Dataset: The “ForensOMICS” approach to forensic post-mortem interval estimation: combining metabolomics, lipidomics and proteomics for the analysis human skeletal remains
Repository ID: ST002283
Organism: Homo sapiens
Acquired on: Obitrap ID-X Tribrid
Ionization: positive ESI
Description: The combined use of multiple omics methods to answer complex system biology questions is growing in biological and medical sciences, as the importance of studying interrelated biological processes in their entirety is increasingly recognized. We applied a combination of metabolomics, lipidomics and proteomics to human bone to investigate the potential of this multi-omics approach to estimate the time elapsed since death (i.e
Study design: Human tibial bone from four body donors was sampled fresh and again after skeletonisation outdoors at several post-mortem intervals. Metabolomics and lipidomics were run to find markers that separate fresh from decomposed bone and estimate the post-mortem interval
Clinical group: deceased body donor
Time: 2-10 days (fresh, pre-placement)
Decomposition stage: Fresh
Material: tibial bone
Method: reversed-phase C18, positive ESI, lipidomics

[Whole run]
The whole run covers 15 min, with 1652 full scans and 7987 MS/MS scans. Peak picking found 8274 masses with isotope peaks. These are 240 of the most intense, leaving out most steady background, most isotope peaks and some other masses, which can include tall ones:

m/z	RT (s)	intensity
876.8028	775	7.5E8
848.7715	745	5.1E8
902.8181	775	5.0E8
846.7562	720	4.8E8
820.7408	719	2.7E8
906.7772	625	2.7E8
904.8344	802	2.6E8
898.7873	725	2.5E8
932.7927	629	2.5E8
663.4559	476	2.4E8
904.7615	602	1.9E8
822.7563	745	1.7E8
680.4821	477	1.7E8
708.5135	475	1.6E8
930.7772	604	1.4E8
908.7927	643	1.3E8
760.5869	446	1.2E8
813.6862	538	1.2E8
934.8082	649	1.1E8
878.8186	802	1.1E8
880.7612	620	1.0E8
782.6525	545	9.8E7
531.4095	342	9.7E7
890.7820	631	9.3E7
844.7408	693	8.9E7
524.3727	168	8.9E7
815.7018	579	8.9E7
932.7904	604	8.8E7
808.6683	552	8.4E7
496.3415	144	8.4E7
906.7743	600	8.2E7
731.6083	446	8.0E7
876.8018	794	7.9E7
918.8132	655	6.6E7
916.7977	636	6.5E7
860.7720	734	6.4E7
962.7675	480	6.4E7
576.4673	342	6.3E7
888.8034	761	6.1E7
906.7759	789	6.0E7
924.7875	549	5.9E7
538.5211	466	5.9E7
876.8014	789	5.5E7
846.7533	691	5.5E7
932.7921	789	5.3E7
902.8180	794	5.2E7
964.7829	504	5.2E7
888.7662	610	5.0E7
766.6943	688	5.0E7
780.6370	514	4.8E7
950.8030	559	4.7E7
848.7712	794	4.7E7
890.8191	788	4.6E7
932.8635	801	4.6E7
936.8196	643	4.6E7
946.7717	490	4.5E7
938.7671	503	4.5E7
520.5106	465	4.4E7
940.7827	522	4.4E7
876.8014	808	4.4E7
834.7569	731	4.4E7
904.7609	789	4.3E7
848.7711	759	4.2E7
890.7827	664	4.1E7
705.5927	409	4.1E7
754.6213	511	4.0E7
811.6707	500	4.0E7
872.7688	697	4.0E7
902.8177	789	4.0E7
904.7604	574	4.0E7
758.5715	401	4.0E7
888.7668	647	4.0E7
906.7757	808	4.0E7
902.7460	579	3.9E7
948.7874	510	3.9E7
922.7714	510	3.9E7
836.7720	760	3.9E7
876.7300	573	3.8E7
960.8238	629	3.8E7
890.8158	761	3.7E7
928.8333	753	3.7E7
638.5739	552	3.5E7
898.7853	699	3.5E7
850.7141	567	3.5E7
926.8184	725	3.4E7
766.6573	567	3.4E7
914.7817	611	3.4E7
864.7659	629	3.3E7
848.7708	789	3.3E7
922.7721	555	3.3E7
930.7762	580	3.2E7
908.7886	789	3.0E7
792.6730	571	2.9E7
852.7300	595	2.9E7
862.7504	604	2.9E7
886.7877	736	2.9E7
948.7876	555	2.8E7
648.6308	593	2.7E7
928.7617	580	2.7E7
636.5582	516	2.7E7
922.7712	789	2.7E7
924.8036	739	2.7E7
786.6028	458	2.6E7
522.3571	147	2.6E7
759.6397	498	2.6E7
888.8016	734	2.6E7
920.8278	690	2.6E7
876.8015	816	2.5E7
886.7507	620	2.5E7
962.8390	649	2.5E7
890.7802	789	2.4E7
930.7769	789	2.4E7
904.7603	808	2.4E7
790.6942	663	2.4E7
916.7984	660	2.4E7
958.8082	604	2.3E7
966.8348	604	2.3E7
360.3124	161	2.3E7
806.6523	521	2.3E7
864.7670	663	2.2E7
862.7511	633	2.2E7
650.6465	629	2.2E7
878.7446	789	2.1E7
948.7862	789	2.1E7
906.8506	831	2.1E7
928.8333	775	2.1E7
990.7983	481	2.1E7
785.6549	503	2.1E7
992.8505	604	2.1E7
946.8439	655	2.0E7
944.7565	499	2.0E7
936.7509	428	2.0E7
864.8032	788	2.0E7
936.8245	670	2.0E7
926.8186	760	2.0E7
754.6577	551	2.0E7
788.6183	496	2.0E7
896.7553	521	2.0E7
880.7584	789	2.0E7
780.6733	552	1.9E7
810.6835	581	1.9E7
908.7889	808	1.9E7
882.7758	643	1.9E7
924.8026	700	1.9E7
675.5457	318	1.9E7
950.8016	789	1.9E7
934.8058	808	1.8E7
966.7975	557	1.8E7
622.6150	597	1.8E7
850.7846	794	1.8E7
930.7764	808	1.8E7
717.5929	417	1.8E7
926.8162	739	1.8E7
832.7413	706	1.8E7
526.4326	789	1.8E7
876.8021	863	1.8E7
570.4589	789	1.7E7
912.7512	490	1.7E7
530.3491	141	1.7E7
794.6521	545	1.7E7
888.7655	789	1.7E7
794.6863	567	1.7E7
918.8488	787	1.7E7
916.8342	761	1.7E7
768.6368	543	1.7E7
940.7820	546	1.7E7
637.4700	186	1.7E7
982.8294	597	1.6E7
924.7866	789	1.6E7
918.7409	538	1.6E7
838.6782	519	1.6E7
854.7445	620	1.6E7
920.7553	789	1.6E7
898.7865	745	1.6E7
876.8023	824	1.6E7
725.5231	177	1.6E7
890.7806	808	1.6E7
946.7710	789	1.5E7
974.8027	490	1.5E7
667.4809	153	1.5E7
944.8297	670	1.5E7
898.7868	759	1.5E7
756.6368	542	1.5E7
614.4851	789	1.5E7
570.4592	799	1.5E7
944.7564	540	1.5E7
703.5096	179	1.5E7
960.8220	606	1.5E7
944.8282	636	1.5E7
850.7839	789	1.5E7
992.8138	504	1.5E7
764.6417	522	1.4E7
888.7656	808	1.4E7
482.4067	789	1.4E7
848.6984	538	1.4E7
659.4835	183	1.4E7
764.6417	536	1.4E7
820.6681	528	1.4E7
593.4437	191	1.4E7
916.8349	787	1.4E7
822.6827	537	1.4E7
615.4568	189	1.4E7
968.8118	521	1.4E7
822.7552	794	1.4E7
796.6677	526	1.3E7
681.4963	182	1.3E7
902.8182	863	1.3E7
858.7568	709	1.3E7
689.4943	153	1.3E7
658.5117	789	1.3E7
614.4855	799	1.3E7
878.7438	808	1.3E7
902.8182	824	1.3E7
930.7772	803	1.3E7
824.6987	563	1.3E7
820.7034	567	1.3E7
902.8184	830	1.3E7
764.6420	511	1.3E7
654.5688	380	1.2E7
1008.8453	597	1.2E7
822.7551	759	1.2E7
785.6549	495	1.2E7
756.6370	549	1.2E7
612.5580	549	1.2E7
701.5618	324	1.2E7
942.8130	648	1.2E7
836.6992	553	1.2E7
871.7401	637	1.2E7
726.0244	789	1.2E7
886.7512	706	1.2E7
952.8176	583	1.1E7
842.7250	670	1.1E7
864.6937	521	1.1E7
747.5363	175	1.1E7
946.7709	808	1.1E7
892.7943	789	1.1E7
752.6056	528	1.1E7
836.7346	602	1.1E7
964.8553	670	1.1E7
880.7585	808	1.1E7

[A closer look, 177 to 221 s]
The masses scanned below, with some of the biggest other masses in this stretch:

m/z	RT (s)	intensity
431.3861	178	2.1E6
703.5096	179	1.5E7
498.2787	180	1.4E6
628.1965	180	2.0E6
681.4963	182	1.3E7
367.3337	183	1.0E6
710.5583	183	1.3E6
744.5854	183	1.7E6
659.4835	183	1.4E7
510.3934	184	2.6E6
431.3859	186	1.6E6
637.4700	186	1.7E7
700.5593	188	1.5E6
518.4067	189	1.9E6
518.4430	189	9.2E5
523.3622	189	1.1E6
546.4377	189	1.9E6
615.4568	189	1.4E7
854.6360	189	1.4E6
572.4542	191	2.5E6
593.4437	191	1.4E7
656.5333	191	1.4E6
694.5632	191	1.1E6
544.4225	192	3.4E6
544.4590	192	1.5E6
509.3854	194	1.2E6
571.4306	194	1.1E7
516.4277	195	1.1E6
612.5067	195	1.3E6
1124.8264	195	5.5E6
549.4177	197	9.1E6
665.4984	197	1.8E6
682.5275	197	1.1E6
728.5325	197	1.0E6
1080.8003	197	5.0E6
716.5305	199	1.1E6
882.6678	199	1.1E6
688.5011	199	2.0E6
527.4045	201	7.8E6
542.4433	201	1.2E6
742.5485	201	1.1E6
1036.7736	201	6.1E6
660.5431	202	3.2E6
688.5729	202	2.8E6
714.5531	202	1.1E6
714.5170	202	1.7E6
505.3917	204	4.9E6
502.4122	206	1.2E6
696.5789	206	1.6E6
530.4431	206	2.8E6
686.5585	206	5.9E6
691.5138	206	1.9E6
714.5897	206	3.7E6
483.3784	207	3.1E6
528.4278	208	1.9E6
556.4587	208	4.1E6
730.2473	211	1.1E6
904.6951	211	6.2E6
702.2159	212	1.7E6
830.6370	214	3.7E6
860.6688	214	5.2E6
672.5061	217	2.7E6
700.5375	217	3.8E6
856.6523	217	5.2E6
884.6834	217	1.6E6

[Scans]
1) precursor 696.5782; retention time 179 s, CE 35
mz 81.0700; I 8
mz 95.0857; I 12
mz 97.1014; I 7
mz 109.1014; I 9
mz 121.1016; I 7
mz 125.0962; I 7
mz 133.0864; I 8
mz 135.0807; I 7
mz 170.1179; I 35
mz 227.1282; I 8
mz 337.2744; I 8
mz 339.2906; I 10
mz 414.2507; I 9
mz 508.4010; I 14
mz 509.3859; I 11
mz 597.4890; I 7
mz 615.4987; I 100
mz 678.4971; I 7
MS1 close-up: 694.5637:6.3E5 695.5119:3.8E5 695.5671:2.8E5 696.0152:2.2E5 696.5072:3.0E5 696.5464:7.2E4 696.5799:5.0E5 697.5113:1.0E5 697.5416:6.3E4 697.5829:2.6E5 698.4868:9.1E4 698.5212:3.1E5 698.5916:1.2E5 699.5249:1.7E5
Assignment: Best ion formula, uncertain: C41H78NO7+. Confidence 0.54. The spectrum may be mixed.
Peak assignments:
81.0700 C6H9+
95.0857 C7H11+
97.1014 C7H13+
109.1014 C8H13+
125.0962 C8H13O+
135.0807 C9H11O+
170.1179 C9H16NO2+
227.1282 C12H19O4+
337.2744 C21H37O3+
339.2906 C21H39O3+
414.2507 C21H36NO7+
508.4010 C30H54NO5+
509.3859 C30H53O6+
597.4890 C39H65O4+
615.4987 C39H67O5+

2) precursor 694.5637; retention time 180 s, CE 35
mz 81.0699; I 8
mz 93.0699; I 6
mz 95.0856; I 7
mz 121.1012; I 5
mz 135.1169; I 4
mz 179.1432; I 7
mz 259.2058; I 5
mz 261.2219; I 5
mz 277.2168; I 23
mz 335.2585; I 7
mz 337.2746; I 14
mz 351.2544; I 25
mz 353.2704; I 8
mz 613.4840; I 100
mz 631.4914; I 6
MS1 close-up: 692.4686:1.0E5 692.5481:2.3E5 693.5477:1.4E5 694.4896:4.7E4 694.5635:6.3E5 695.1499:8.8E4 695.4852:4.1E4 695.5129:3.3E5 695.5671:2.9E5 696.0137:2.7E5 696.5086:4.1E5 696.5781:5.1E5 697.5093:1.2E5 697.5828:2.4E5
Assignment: Best ion formula, uncertain: C41H76NO7+. Confidence 0.62.
Peak assignments:
81.0699 C6H9+
93.0699 C7H9+
95.0856 C7H11+
179.1432 C12H19O+
259.2058 C18H27O+
261.2219 C18H29O+
277.2168 C18H29O2+
335.2585 C21H35O3+
337.2746 C21H37O3+
351.2544 C21H35O4+
353.2704 C21H37O4+
613.4840 C39H65O5+
631.4914 C39H67O6+

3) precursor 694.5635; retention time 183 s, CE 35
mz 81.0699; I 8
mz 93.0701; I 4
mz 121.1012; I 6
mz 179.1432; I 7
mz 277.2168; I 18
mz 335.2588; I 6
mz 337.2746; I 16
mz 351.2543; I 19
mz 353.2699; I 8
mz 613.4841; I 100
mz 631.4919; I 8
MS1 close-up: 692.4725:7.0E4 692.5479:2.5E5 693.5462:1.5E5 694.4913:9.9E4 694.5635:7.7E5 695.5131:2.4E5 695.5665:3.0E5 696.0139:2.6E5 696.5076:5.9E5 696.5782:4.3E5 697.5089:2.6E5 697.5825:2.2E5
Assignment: Best ion formula, uncertain: C41H76NO7+. Confidence 0.62.
Peak assignments:
81.0699 C6H9+
93.0701 C7H9+
179.1432 C12H19O+
277.2168 C18H29O2+
335.2588 C21H35O3+
337.2746 C21H37O3+
351.2543 C21H35O4+
353.2699 C21H37O4+
613.4841 C39H65O5+
631.4919 C39H67O6+

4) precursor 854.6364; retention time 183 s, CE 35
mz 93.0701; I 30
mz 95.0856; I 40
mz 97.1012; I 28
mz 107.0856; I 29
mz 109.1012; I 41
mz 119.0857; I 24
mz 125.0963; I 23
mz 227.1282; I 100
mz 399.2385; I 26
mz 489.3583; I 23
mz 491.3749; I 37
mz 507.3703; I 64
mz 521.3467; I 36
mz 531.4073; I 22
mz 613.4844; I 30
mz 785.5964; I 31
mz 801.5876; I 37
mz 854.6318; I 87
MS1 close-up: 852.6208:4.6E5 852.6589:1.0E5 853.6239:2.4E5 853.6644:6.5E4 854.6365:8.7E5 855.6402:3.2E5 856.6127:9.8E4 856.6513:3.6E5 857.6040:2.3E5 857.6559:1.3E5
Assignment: Fragments with one fitting formula: 125.0963 C8H13O+, 119.0857 C9H11+, 109.1012 C8H13+, 107.0856 C8H11+, 97.1012 C7H13+, 95.0856 C7H11+, 93.0701 C7H9+. No formula scored well. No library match.

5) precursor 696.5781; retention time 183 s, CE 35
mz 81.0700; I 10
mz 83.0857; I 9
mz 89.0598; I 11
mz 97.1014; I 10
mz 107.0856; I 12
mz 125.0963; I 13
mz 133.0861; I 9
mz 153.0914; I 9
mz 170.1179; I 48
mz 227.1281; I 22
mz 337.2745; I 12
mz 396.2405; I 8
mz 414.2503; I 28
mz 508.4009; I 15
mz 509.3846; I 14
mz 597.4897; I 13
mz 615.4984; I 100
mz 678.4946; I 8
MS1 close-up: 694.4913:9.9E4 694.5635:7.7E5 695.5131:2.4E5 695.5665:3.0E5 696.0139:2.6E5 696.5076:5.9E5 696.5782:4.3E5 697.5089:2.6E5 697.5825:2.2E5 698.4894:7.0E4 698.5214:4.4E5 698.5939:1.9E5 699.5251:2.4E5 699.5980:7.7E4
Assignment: Best ion formula, uncertain: C41H78NO7+. Confidence 0.54. The spectrum may be mixed.
Peak assignments:
81.0700 C6H9+
83.0857 C6H11+
97.1014 C7H13+
107.0856 C8H11+
125.0963 C8H13O+
153.0914 C9H13O2+
170.1179 C9H16NO2+
227.1281 C12H19O4+
337.2745 C21H37O3+
414.2503 C21H36NO7+
508.4009 C30H54NO5+
509.3846 C30H53O6+
597.4897 C39H65O4+
615.4984 C39H67O5+

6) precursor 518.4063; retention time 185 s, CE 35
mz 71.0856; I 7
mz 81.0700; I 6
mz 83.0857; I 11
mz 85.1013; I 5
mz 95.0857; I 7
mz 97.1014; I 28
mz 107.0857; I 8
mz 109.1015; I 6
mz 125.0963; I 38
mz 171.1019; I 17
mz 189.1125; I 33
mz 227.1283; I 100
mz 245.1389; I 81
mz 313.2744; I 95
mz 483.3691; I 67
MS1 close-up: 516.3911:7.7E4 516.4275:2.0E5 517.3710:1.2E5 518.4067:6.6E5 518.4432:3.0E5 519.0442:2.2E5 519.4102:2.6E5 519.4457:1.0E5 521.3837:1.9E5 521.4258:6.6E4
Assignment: Best ion formula, uncertain: C28H56NO7+.
Peak assignments:
71.0856 C5H11+
81.0700 C6H9+
83.0857 C6H11+
85.1013 C6H13+
95.0857 C7H11+
97.1014 C7H13+
107.0857 C8H11+
109.1015 C8H13+
125.0963 C8H13O+
171.1019 C9H15O3+
189.1125 C9H17O4+
227.1283 C12H19O4+
245.1389 C12H21O5+
313.2744 C19H37O3+
483.3691 C28H51O6+ (H2O + NH3 lost)

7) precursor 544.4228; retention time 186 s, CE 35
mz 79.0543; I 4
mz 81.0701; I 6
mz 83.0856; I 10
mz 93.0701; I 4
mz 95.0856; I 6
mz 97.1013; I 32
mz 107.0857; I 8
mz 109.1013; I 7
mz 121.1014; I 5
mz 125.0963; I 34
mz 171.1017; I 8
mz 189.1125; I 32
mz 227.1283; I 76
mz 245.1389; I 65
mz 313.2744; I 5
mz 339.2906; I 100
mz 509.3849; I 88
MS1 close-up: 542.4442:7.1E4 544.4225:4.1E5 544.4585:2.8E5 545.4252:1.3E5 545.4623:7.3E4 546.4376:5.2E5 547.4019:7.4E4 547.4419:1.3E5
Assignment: Ion formula C30H58NO7+; adduct and structure open. Confidence 1.00. Class: Glycerolipids.
Peak assignments:
79.0543 C6H7+
81.0701 C6H9+
83.0856 C6H11+
93.0701 C7H9+
95.0856 C7H11+
97.1013 C7H13+
107.0857 C8H11+
109.1013 C8H13+
125.0963 C8H13O+
171.1017 C9H15O3+
189.1125 C9H17O4+
227.1283 C12H19O4+
245.1389 C12H21O5+
313.2744 C19H37O3+
339.2906 C21H39O3+
509.3849 C30H53O6+ (H2O + NH3 lost)

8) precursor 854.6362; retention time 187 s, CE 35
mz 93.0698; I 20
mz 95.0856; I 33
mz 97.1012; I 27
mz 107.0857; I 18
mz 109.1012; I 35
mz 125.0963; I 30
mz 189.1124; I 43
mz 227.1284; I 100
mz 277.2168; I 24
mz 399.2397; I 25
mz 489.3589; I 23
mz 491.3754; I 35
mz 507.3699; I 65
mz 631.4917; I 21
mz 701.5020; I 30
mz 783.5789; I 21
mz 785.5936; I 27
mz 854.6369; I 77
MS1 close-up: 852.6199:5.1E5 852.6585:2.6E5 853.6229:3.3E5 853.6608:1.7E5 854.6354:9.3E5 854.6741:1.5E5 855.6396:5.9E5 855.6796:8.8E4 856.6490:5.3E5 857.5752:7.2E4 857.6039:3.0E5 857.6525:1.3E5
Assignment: Fragments with one fitting formula: 125.0963 C8H13O+, 109.1012 C8H13+, 107.0857 C8H11+, 97.1012 C7H13+, 95.0856 C7H11+, 93.0698 C7H9+. No formula scored well. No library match.

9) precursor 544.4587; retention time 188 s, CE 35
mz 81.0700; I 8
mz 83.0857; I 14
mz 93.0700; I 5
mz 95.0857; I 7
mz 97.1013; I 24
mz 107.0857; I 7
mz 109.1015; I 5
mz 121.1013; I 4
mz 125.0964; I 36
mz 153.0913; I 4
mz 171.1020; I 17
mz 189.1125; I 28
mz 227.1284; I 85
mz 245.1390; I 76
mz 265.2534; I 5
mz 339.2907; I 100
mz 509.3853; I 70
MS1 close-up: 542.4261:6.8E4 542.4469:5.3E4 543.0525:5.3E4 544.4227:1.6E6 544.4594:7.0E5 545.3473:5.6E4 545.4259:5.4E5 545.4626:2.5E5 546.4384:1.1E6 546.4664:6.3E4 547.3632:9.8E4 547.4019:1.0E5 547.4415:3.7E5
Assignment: Candidate ion formulas, none certain: C31H62NO6+, score 0.90. Top candidate: [M+NH4]+ of C31H58O6. If C31H62NO6+: assigned ions: 339.2907 C21H39O3+, 265.2534 C18H33O+, 245.1390 C12H21O5+, 227.1284 C12H19O4+, 189.1125 C9H17O4+, 171.1020 C9H15O3+, 153.0913 C9H13O2+, 125.0964 C8H13O+, 109.1015 C8H13+, 107.0857 C8H11+, 97.1013 C7H13+, 95.0857 C7H11+, 93.0700 C7H9+, 83.0857 C6H11+, 81.0700 C6H9+. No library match. The spectrum may be mixed.

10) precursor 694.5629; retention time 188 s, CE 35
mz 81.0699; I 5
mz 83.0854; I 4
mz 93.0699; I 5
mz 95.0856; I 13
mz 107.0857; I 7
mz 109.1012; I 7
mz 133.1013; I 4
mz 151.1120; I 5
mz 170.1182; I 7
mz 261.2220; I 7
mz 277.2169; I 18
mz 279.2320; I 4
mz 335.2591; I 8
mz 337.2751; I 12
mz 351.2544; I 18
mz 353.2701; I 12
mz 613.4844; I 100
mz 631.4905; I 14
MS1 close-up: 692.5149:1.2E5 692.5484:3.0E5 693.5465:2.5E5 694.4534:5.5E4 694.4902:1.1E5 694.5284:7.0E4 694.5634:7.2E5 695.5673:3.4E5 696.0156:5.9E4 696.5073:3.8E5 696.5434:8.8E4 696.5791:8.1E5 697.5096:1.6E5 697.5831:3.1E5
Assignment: Best ion formula, uncertain: C41H76NO7+. Confidence 0.62.
Peak assignments:
81.0699 C6H9+
83.0854 C6H11+
93.0699 C7H9+
95.0856 C7H11+
107.0857 C8H11+
109.1012 C8H13+
133.1013 C10H13+
151.1120 C10H15O+
170.1182 C9H16NO2+
261.2220 C18H29O+
277.2169 C18H29O2+
279.2320 C18H31O2+
335.2591 C21H35O3+
337.2751 C21H37O3+
351.2544 C21H35O4+
353.2701 C21H37O4+
613.4844 C39H65O5+

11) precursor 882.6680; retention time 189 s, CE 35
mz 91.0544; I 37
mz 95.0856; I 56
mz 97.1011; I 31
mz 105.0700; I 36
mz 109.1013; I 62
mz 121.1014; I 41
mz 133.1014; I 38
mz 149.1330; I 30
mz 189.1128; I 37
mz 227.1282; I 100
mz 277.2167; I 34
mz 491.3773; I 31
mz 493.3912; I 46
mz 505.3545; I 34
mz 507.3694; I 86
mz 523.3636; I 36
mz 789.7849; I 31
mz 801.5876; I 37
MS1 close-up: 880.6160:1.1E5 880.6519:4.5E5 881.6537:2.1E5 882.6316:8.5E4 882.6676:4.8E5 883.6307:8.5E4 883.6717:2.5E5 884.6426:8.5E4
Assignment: Fragments with one fitting formula: 149.1330 C11H17+, 133.1014 C10H13+, 109.1013 C8H13+, 105.0700 C8H9+, 97.1011 C7H13+, 95.0856 C7H11+, 91.0544 C7H7+. Commonly read as 91.0544 (benzyl or tropylium), though other structures fit. No formula scored well. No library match.

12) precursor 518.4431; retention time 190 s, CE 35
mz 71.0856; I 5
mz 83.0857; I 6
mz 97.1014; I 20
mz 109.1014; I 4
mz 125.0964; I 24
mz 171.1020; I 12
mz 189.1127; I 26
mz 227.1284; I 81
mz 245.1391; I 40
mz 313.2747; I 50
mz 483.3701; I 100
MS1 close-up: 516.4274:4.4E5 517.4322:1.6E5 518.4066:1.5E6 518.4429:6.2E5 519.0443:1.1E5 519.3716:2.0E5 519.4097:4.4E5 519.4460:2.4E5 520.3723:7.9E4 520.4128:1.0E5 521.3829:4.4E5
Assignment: Best ion formula, uncertain: C29H60NO6+. Confidence 0.83. The spectrum may be mixed.
Peak assignments:
71.0856 C5H11+
83.0857 C6H11+
97.1014 C7H13+
109.1014 C8H13+
125.0964 C8H13O+
171.1020 C9H15O3+
189.1127 C9H17O4+
227.1284 C12H19O4+
245.1391 C12H21O5+
313.2747 C19H37O3+

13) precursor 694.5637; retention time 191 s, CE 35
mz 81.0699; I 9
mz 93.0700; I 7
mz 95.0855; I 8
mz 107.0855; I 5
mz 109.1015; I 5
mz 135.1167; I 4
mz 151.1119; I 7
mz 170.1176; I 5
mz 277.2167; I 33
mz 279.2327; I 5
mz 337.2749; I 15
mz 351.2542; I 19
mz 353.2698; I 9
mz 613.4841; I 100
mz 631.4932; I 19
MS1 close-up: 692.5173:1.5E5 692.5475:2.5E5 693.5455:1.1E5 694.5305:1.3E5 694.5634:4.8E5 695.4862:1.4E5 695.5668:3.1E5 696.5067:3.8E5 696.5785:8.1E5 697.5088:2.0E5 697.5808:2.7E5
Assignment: Best ion formula, uncertain: C41H76NO7+. Confidence 0.62.
Peak assignments:
81.0699 C6H9+
93.0700 C7H9+
95.0855 C7H11+
107.0855 C8H11+
109.1015 C8H13+
151.1119 C10H15O+
170.1176 C9H16NO2+
277.2167 C18H29O2+
279.2327 C18H31O2+
337.2749 C21H37O3+
351.2542 C21H35O4+
353.2698 C21H37O4+
613.4841 C39H65O5+
631.4932 C39H67O6+

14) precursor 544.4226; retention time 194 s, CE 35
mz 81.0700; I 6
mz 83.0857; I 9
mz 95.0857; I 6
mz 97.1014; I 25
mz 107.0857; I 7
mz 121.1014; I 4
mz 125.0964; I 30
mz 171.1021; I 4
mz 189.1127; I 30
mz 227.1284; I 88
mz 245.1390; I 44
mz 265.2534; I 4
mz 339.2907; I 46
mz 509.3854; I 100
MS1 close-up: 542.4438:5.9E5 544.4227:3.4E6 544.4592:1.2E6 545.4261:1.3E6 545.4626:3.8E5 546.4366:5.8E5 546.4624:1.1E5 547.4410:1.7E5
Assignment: Ion formula C30H58NO7+; adduct and structure open. Confidence 1.00. Class: Glycerolipids.
Peak assignments:
81.0700 C6H9+
83.0857 C6H11+
95.0857 C7H11+
97.1014 C7H13+
107.0857 C8H11+
125.0964 C8H13O+
171.1021 C9H15O3+
189.1127 C9H17O4+
227.1284 C12H19O4+
245.1390 C12H21O5+
265.2534 C18H33O+
339.2907 C21H39O3+
509.3854 C30H53O6+ (H2O + NH3 lost)

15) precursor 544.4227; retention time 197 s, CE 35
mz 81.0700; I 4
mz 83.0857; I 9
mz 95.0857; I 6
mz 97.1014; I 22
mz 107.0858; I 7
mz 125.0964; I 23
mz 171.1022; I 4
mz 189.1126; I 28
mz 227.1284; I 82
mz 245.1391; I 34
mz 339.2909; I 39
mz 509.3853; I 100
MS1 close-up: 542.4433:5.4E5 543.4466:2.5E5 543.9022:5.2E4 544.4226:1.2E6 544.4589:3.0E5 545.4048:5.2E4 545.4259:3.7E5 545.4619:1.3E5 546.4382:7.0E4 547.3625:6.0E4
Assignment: Ion formula C30H58NO7+; adduct and structure open. Confidence 1.00. Class: Glycerolipids.
Peak assignments:
81.0700 C6H9+
83.0857 C6H11+
95.0857 C7H11+
97.1014 C7H13+
107.0858 C8H11+
125.0964 C8H13O+
171.1022 C9H15O3+
189.1126 C9H17O4+
227.1284 C12H19O4+
245.1391 C12H21O5+
339.2909 C21H39O3+
509.3853 C30H53O6+ (H2O + NH3 lost)

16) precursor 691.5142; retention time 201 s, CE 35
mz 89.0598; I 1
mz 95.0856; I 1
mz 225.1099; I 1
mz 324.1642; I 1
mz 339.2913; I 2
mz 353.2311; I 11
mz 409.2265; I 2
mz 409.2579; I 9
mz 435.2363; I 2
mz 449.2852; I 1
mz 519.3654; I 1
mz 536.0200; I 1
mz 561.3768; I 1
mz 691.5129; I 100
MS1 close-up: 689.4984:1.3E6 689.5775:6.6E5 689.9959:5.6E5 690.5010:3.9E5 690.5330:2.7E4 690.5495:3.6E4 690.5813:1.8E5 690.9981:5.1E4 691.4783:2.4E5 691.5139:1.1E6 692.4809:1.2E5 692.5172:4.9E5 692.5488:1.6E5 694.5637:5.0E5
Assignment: Ion C39H72NaO8+, likely [M+Na]+ of C39H72O8; structure open. Confidence 0.91.
Peak assignments:
95.0856 C7H11+
225.1099 C10H18NaO4+
435.2363 C22H36NaO7+
519.3654 C29H52NaO6+
561.3768 C31H54NaO7+
691.5129 C39H72NaO8+ precursor

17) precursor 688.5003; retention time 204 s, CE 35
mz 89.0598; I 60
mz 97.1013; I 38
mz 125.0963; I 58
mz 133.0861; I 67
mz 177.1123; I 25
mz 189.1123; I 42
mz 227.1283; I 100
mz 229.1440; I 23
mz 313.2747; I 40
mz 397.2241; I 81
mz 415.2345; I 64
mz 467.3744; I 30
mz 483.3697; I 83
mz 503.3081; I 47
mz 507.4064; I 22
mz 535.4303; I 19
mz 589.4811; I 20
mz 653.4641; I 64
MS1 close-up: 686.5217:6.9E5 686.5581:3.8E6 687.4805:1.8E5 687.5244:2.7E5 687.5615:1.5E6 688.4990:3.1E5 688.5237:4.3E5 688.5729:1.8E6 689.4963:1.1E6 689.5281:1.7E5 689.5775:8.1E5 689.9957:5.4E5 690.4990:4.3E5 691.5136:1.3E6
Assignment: Ion formula C37H70NO10+; adduct and structure open. Confidence 0.99. Class: Glycerolipids.
Peak assignments:
97.1013 C7H13+
125.0963 C8H13O+
189.1123 C9H17O4+
227.1283 C12H19O4+
229.1440 C12H21O4+
313.2747 C19H37O3+
415.2345 C21H35O8+
467.3744 C28H51O5+
483.3697 C28H51O6+
503.3081 C25H45NO9+•
507.4064 C31H55O5+
653.4641 C37H65O9+ (H2O + NH3 lost)

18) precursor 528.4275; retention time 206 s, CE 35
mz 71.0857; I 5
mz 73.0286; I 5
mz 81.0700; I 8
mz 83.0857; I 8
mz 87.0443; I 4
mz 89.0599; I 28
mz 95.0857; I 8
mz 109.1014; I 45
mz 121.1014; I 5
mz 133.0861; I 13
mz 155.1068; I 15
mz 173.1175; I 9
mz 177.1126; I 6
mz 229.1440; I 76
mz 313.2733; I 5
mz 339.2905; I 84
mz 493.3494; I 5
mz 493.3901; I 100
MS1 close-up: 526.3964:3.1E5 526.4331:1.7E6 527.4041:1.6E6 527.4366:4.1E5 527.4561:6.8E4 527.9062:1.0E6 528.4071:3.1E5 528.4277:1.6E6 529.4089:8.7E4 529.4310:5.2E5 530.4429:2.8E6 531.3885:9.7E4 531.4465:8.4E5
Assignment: Ion formula C30H58NO6+; adduct and structure open. Confidence 1.00. Class: Glycerolipids.
Peak assignments:
71.0857 C5H11+
73.0286 C3H5O2+
81.0700 C6H9+
83.0857 C6H11+
87.0443 C4H7O2+
95.0857 C7H11+
109.1014 C8H13+
155.1068 C9H15O2+
173.1175 C9H17O3+
229.1440 C12H21O4+
313.2733 C19H37O3+
339.2905 C21H39O3+
493.3901 C30H53O5+ (H2O + NH3 lost)

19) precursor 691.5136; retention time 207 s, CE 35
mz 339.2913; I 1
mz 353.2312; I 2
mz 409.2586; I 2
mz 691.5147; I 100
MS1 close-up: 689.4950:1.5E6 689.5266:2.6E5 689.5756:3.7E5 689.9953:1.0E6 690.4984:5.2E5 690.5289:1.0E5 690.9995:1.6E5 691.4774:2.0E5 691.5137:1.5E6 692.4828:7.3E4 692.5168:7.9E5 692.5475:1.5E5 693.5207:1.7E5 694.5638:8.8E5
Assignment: Ion C39H72NaO8+, likely [M+Na]+ of C39H72O8; structure open. Confidence 0.95.
Peak assignments:
409.2586 C23H37O6+
691.5147 C39H72NaO8+ precursor

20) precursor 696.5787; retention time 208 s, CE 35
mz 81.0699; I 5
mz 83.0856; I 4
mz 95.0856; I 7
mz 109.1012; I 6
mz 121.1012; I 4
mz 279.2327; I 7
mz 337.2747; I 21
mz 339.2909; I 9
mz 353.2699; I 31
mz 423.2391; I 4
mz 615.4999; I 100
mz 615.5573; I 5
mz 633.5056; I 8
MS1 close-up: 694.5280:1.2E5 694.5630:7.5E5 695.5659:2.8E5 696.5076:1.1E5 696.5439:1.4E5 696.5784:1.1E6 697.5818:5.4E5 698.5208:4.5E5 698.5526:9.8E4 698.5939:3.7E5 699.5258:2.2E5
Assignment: Best ion formula, uncertain: C41H78NO7+. Confidence 0.77.
Peak assignments:
81.0699 C6H9+
83.0856 C6H11+
95.0856 C7H11+
109.1012 C8H13+
279.2327 C18H31O2+
337.2747 C21H37O3+
339.2909 C21H39O3+
353.2699 C21H37O4+
615.4999 C39H67O5+
615.5573 C37H75O6+ (C4H3NO lost)

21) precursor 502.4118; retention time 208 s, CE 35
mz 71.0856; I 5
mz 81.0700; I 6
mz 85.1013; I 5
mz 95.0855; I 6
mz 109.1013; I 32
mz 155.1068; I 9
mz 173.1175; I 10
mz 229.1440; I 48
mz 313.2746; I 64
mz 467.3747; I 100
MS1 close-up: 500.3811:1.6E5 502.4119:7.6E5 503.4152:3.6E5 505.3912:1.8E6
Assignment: Best ion formula, uncertain: C28H56NO6+.
Peak assignments:
71.0856 C5H11+
81.0700 C6H9+
85.1013 C6H13+
95.0855 C7H11+
109.1013 C8H13+
155.1068 C9H15O2+
173.1175 C9H17O3+
229.1440 C12H21O4+
313.2746 C19H37O3+
467.3747 C28H51O5+ (H2O + NH3 lost)

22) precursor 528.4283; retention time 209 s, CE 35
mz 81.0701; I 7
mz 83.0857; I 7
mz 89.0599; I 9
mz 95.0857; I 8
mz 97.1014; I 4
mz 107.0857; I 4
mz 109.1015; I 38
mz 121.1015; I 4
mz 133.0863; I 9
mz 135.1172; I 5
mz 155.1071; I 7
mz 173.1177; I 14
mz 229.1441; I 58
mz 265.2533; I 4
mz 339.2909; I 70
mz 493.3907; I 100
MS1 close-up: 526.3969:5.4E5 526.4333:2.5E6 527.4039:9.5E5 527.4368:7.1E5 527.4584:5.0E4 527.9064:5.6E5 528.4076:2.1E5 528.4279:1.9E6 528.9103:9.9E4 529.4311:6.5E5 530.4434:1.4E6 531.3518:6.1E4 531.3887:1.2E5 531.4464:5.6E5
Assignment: Ion formula C30H58NO6+; adduct and structure open. Confidence 1.00. Class: Glycerolipids.
Peak assignments:
81.0701 C6H9+
83.0857 C6H11+
95.0857 C7H11+
97.1014 C7H13+
107.0857 C8H11+
109.1015 C8H13+
155.1071 C9H15O2+
173.1177 C9H17O3+
229.1441 C12H21O4+
265.2533 C18H33O+
339.2909 C21H39O3+
493.3907 C30H53O5+ (H2O + NH3 lost)

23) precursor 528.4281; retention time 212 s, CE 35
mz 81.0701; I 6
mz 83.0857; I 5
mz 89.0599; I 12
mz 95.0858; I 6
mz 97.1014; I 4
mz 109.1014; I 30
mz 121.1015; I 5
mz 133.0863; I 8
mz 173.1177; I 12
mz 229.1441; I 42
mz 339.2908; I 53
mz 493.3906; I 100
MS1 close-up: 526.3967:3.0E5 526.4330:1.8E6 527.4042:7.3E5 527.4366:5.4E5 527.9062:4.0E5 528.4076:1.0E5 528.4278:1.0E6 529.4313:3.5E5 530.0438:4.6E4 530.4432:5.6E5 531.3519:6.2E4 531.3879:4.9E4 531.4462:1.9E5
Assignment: Ion C30H58NO6+, likely [M+NH4]+ of C30H54O6; structure open. Confidence 0.98. Class: Glycerolipids.
Peak assignments:
81.0701 C6H9+
83.0857 C6H11+
95.0858 C7H11+
97.1014 C7H13+
109.1014 C8H13+
173.1177 C9H17O3+
229.1441 C12H21O4+
339.2908 C21H39O3+
493.3906 C30H53O5+ (H2O + NH3 lost)

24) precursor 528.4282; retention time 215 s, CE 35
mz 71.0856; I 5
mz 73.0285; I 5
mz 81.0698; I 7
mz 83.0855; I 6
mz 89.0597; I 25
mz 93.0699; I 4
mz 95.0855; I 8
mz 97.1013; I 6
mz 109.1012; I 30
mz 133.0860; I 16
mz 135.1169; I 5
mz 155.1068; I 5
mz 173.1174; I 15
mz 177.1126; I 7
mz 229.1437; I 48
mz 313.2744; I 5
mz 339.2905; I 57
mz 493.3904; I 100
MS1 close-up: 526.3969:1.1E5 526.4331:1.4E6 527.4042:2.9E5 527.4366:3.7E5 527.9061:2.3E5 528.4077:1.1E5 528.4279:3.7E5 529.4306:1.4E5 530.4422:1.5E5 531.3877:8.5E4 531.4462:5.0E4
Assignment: Ion C30H58NO6+, likely [M+NH4]+ of C30H54O6; structure open. Confidence 0.96. Class: Glycerolipids.
Peak assignments:
71.0856 C5H11+
73.0285 C3H5O2+
81.0698 C6H9+
83.0855 C6H11+
93.0699 C7H9+
95.0855 C7H11+
97.1013 C7H13+
109.1012 C8H13+
155.1068 C9H15O2+
173.1174 C9H17O3+
229.1437 C12H21O4+
313.2744 C19H37O3+
339.2905 C21H39O3+
493.3904 C30H53O5+ (H2O + NH3 lost)

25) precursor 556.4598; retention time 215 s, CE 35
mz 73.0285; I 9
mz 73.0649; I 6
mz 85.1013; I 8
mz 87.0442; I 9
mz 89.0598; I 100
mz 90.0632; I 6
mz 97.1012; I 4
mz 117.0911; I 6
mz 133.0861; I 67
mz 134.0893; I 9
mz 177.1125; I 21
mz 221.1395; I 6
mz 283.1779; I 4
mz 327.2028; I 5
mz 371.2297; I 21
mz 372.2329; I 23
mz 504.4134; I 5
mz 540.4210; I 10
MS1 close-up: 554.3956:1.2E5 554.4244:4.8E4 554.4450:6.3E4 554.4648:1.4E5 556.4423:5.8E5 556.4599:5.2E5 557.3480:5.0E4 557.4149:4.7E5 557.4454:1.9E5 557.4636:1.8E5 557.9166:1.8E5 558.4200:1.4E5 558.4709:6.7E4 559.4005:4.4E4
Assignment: Fragments with one fitting formula: 133.0861 C6H13O3+, 117.0911 C6H13O2+, 89.0598 C4H9O2+, 87.0442 C4H7O2+, 85.1013 C6H13+, 73.0649 C4H9O+, 73.0285 C3H5O2+. Commonly read as 133.0861 (polyethylene glycol unit), 89.0598 (polyethylene glycol unit), though other structures fit. No formula scored well. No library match. The spectrum may be mixed.

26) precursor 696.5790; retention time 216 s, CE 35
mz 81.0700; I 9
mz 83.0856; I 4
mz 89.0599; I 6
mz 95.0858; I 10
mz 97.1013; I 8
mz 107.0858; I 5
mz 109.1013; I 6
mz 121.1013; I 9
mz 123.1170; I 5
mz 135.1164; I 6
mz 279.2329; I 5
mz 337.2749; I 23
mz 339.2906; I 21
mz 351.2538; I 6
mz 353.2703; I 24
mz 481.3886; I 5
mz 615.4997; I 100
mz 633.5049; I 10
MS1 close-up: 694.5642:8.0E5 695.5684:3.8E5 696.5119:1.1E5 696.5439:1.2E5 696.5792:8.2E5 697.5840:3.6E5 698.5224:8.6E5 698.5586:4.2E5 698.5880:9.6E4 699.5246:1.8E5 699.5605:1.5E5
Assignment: Ion C41H78NO7+, likely [M+NH4]+ of C41H74O7; structure open. Confidence 0.75.
Peak assignments:
81.0700 C6H9+
83.0856 C6H11+
95.0858 C7H11+
97.1013 C7H13+
107.0858 C8H11+
109.1013 C8H13+
123.1170 C9H15+
279.2329 C18H31O2+
337.2749 C21H37O3+
339.2906 C21H39O3+
351.2538 C21H35O4+
353.2703 C21H37O4+
481.3886 C29H53O5+
615.4997 C39H67O5+

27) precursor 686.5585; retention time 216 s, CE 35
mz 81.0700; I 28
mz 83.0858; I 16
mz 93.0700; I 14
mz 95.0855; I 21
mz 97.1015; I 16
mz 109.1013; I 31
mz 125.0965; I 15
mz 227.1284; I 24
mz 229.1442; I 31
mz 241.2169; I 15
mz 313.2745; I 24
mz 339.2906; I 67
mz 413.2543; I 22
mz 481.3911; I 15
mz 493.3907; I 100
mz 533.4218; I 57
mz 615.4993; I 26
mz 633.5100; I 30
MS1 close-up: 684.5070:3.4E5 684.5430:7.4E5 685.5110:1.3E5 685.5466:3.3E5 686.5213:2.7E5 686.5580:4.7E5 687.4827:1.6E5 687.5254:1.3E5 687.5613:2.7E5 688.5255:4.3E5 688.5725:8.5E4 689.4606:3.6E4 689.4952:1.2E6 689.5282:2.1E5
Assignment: This mass peaks at the same time as that of scan 16, and the two masses fit one molecule, C39H72O8, as [M+Na]+ there and [M+NH4]+ here. So this ion is probably C39H76NO8+.
Peak assignments:
81.0700 C6H9+
83.0858 C6H11+
93.0700 C7H9+
95.0855 C7H11+
97.1015 C7H13+
109.1013 C8H13+
125.0965 C8H13O+
227.1284 C12H19O4+
229.1442 C12H21O4+
241.2169 C15H29O2+
313.2745 C19H37O3+
339.2906 C21H39O3+
481.3911 C29H53O5+
615.4993 C39H67O5+
633.5100 C39H69O6+ (2 H2O + NH3 lost)

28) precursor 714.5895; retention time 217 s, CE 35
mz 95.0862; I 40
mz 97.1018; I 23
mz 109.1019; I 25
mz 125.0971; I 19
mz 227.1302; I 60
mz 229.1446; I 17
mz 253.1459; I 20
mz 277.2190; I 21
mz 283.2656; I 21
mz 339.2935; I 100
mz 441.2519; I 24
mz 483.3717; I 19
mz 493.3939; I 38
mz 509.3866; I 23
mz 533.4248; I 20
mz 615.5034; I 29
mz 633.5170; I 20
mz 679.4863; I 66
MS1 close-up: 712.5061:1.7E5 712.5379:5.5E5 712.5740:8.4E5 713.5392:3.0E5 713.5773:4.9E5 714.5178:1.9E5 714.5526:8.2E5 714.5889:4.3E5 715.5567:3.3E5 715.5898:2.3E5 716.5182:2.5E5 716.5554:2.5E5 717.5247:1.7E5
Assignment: Best ion formula, uncertain: C41H80NO8+. Another ion of the same compound would help confirm this. The spectrum may be mixed.

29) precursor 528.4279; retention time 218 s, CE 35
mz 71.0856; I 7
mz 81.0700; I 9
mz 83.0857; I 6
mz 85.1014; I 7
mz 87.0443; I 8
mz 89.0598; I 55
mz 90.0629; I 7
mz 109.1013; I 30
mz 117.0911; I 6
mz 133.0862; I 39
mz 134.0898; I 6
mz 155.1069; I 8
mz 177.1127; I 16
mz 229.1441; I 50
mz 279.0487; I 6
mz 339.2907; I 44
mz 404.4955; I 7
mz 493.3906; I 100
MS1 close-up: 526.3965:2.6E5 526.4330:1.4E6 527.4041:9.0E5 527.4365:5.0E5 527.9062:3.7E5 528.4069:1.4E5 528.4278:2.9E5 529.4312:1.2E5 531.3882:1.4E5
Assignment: Best ion formula, uncertain: C30H58NO6+. The spectrum may be mixed.
Peak assignments:
71.0856 C5H11+
81.0700 C6H9+
83.0857 C6H11+
85.1014 C6H13+
87.0443 C4H7O2+
109.1013 C8H13+
117.0911 C6H13O2+
155.1069 C9H15O2+
229.1441 C12H21O4+
339.2907 C21H39O3+
493.3906 C30H53O5+ (H2O + NH3 lost)

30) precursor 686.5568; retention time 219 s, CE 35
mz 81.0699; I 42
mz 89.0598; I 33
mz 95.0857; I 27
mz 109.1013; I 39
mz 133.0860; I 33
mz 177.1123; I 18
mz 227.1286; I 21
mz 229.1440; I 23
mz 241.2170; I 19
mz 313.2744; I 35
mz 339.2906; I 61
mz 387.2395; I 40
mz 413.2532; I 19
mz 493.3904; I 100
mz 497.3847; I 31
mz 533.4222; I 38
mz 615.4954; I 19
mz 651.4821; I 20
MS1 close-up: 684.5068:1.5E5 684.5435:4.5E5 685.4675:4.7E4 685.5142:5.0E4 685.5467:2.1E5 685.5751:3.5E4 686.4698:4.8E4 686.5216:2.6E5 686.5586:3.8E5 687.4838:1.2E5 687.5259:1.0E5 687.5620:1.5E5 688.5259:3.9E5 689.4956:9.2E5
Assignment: This mass peaks at the same time as that of scan 16, and the two masses fit one molecule, C39H72O8, as [M+Na]+ there and [M+NH4]+ here. From this scan alone: Fragments with one fitting formula: 133.0860 C6H13O3+, 109.1013 C8H13+, 95.0857 C7H11+, 89.0598 C4H9O2+, 81.0699 C6H9+. Commonly read as 133.0860 (polyethylene glycol unit), 89.0598 (polyethylene glycol unit), though other structures fit. No formula scored well. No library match.

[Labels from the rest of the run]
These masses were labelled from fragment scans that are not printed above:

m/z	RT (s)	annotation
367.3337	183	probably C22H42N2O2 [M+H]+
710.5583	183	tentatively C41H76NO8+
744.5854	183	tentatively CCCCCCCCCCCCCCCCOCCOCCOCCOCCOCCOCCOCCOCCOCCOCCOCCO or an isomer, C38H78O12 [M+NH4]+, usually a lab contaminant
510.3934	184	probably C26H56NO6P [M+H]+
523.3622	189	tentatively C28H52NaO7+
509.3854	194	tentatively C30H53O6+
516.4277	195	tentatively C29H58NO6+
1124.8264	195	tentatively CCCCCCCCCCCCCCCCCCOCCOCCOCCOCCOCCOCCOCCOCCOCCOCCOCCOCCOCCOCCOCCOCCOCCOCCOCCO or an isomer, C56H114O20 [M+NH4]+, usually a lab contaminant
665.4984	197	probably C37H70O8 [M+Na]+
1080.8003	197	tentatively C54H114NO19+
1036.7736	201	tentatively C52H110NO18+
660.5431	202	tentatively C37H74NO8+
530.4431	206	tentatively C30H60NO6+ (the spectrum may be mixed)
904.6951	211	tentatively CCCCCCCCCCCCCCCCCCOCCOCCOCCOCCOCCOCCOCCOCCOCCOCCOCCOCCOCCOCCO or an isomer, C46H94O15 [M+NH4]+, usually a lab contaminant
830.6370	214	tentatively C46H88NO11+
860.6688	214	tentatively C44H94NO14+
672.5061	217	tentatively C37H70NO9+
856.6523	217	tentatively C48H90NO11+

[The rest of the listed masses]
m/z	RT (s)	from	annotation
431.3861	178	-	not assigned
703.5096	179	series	probably an ethoxylated polymer, one of a series 44.026 Da apart in neutral mass
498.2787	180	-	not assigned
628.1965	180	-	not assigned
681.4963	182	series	probably an ethoxylated polymer, one of a series 44.026 Da apart in neutral mass
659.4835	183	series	probably an ethoxylated polymer, one of a series 44.026 Da apart in neutral mass
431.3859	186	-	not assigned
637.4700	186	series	probably an ethoxylated polymer, one of a series 44.026 Da apart in neutral mass
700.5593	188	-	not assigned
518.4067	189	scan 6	tentatively C28H56NO7+
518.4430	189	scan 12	tentatively C29H60NO6+ (the spectrum may be mixed)
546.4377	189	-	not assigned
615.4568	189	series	probably an ethoxylated polymer, one of a series 44.026 Da apart in neutral mass
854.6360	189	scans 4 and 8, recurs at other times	not assigned (perhaps background, or a peak's tail)
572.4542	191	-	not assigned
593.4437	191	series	probably an ethoxylated polymer, one of a series 44.026 Da apart in neutral mass
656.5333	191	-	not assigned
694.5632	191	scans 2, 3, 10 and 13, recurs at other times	tentatively C41H76NO7+ (perhaps background, or a peak's tail)
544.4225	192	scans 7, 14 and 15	C30H58NO7+
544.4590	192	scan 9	not assigned
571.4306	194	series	probably an ethoxylated polymer, one of a series 44.026 Da apart in neutral mass
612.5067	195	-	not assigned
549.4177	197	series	probably an ethoxylated polymer, one of a series 44.026 Da apart in neutral mass
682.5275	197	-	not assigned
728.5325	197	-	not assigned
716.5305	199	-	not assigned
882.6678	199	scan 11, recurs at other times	not assigned (perhaps background, or a peak's tail)
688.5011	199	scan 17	C37H70NO10+
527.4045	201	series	probably an ethoxylated polymer, one of a series 44.026 Da apart in neutral mass
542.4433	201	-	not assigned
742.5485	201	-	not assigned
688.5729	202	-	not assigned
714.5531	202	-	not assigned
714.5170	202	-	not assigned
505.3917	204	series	probably an ethoxylated polymer, one of a series 44.026 Da apart in neutral mass
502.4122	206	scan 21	tentatively C28H56NO6+
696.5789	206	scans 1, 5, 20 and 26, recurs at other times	probably C41H74O7 [M+NH4]+ (perhaps background, or a peak's tail)
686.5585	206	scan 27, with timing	probably [M+NH4]+ of the molecule that gives 691.5138 (C39H72O8)
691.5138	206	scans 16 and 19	probably C39H72O8 [M+Na]+
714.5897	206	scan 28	tentatively C41H80NO8+ (the spectrum may be mixed)
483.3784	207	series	probably an ethoxylated polymer, one of a series 44.026 Da apart in neutral mass
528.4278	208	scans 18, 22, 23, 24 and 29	probably C30H54O6 [M+NH4]+
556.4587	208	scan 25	not assigned
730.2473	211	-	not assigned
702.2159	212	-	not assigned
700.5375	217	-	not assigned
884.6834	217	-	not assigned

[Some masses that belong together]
- At 206 s, 2 masses probably come from one molecule, C39H72O8: 691.5138 [M+Na]+ and 686.5585 [M+NH4]+.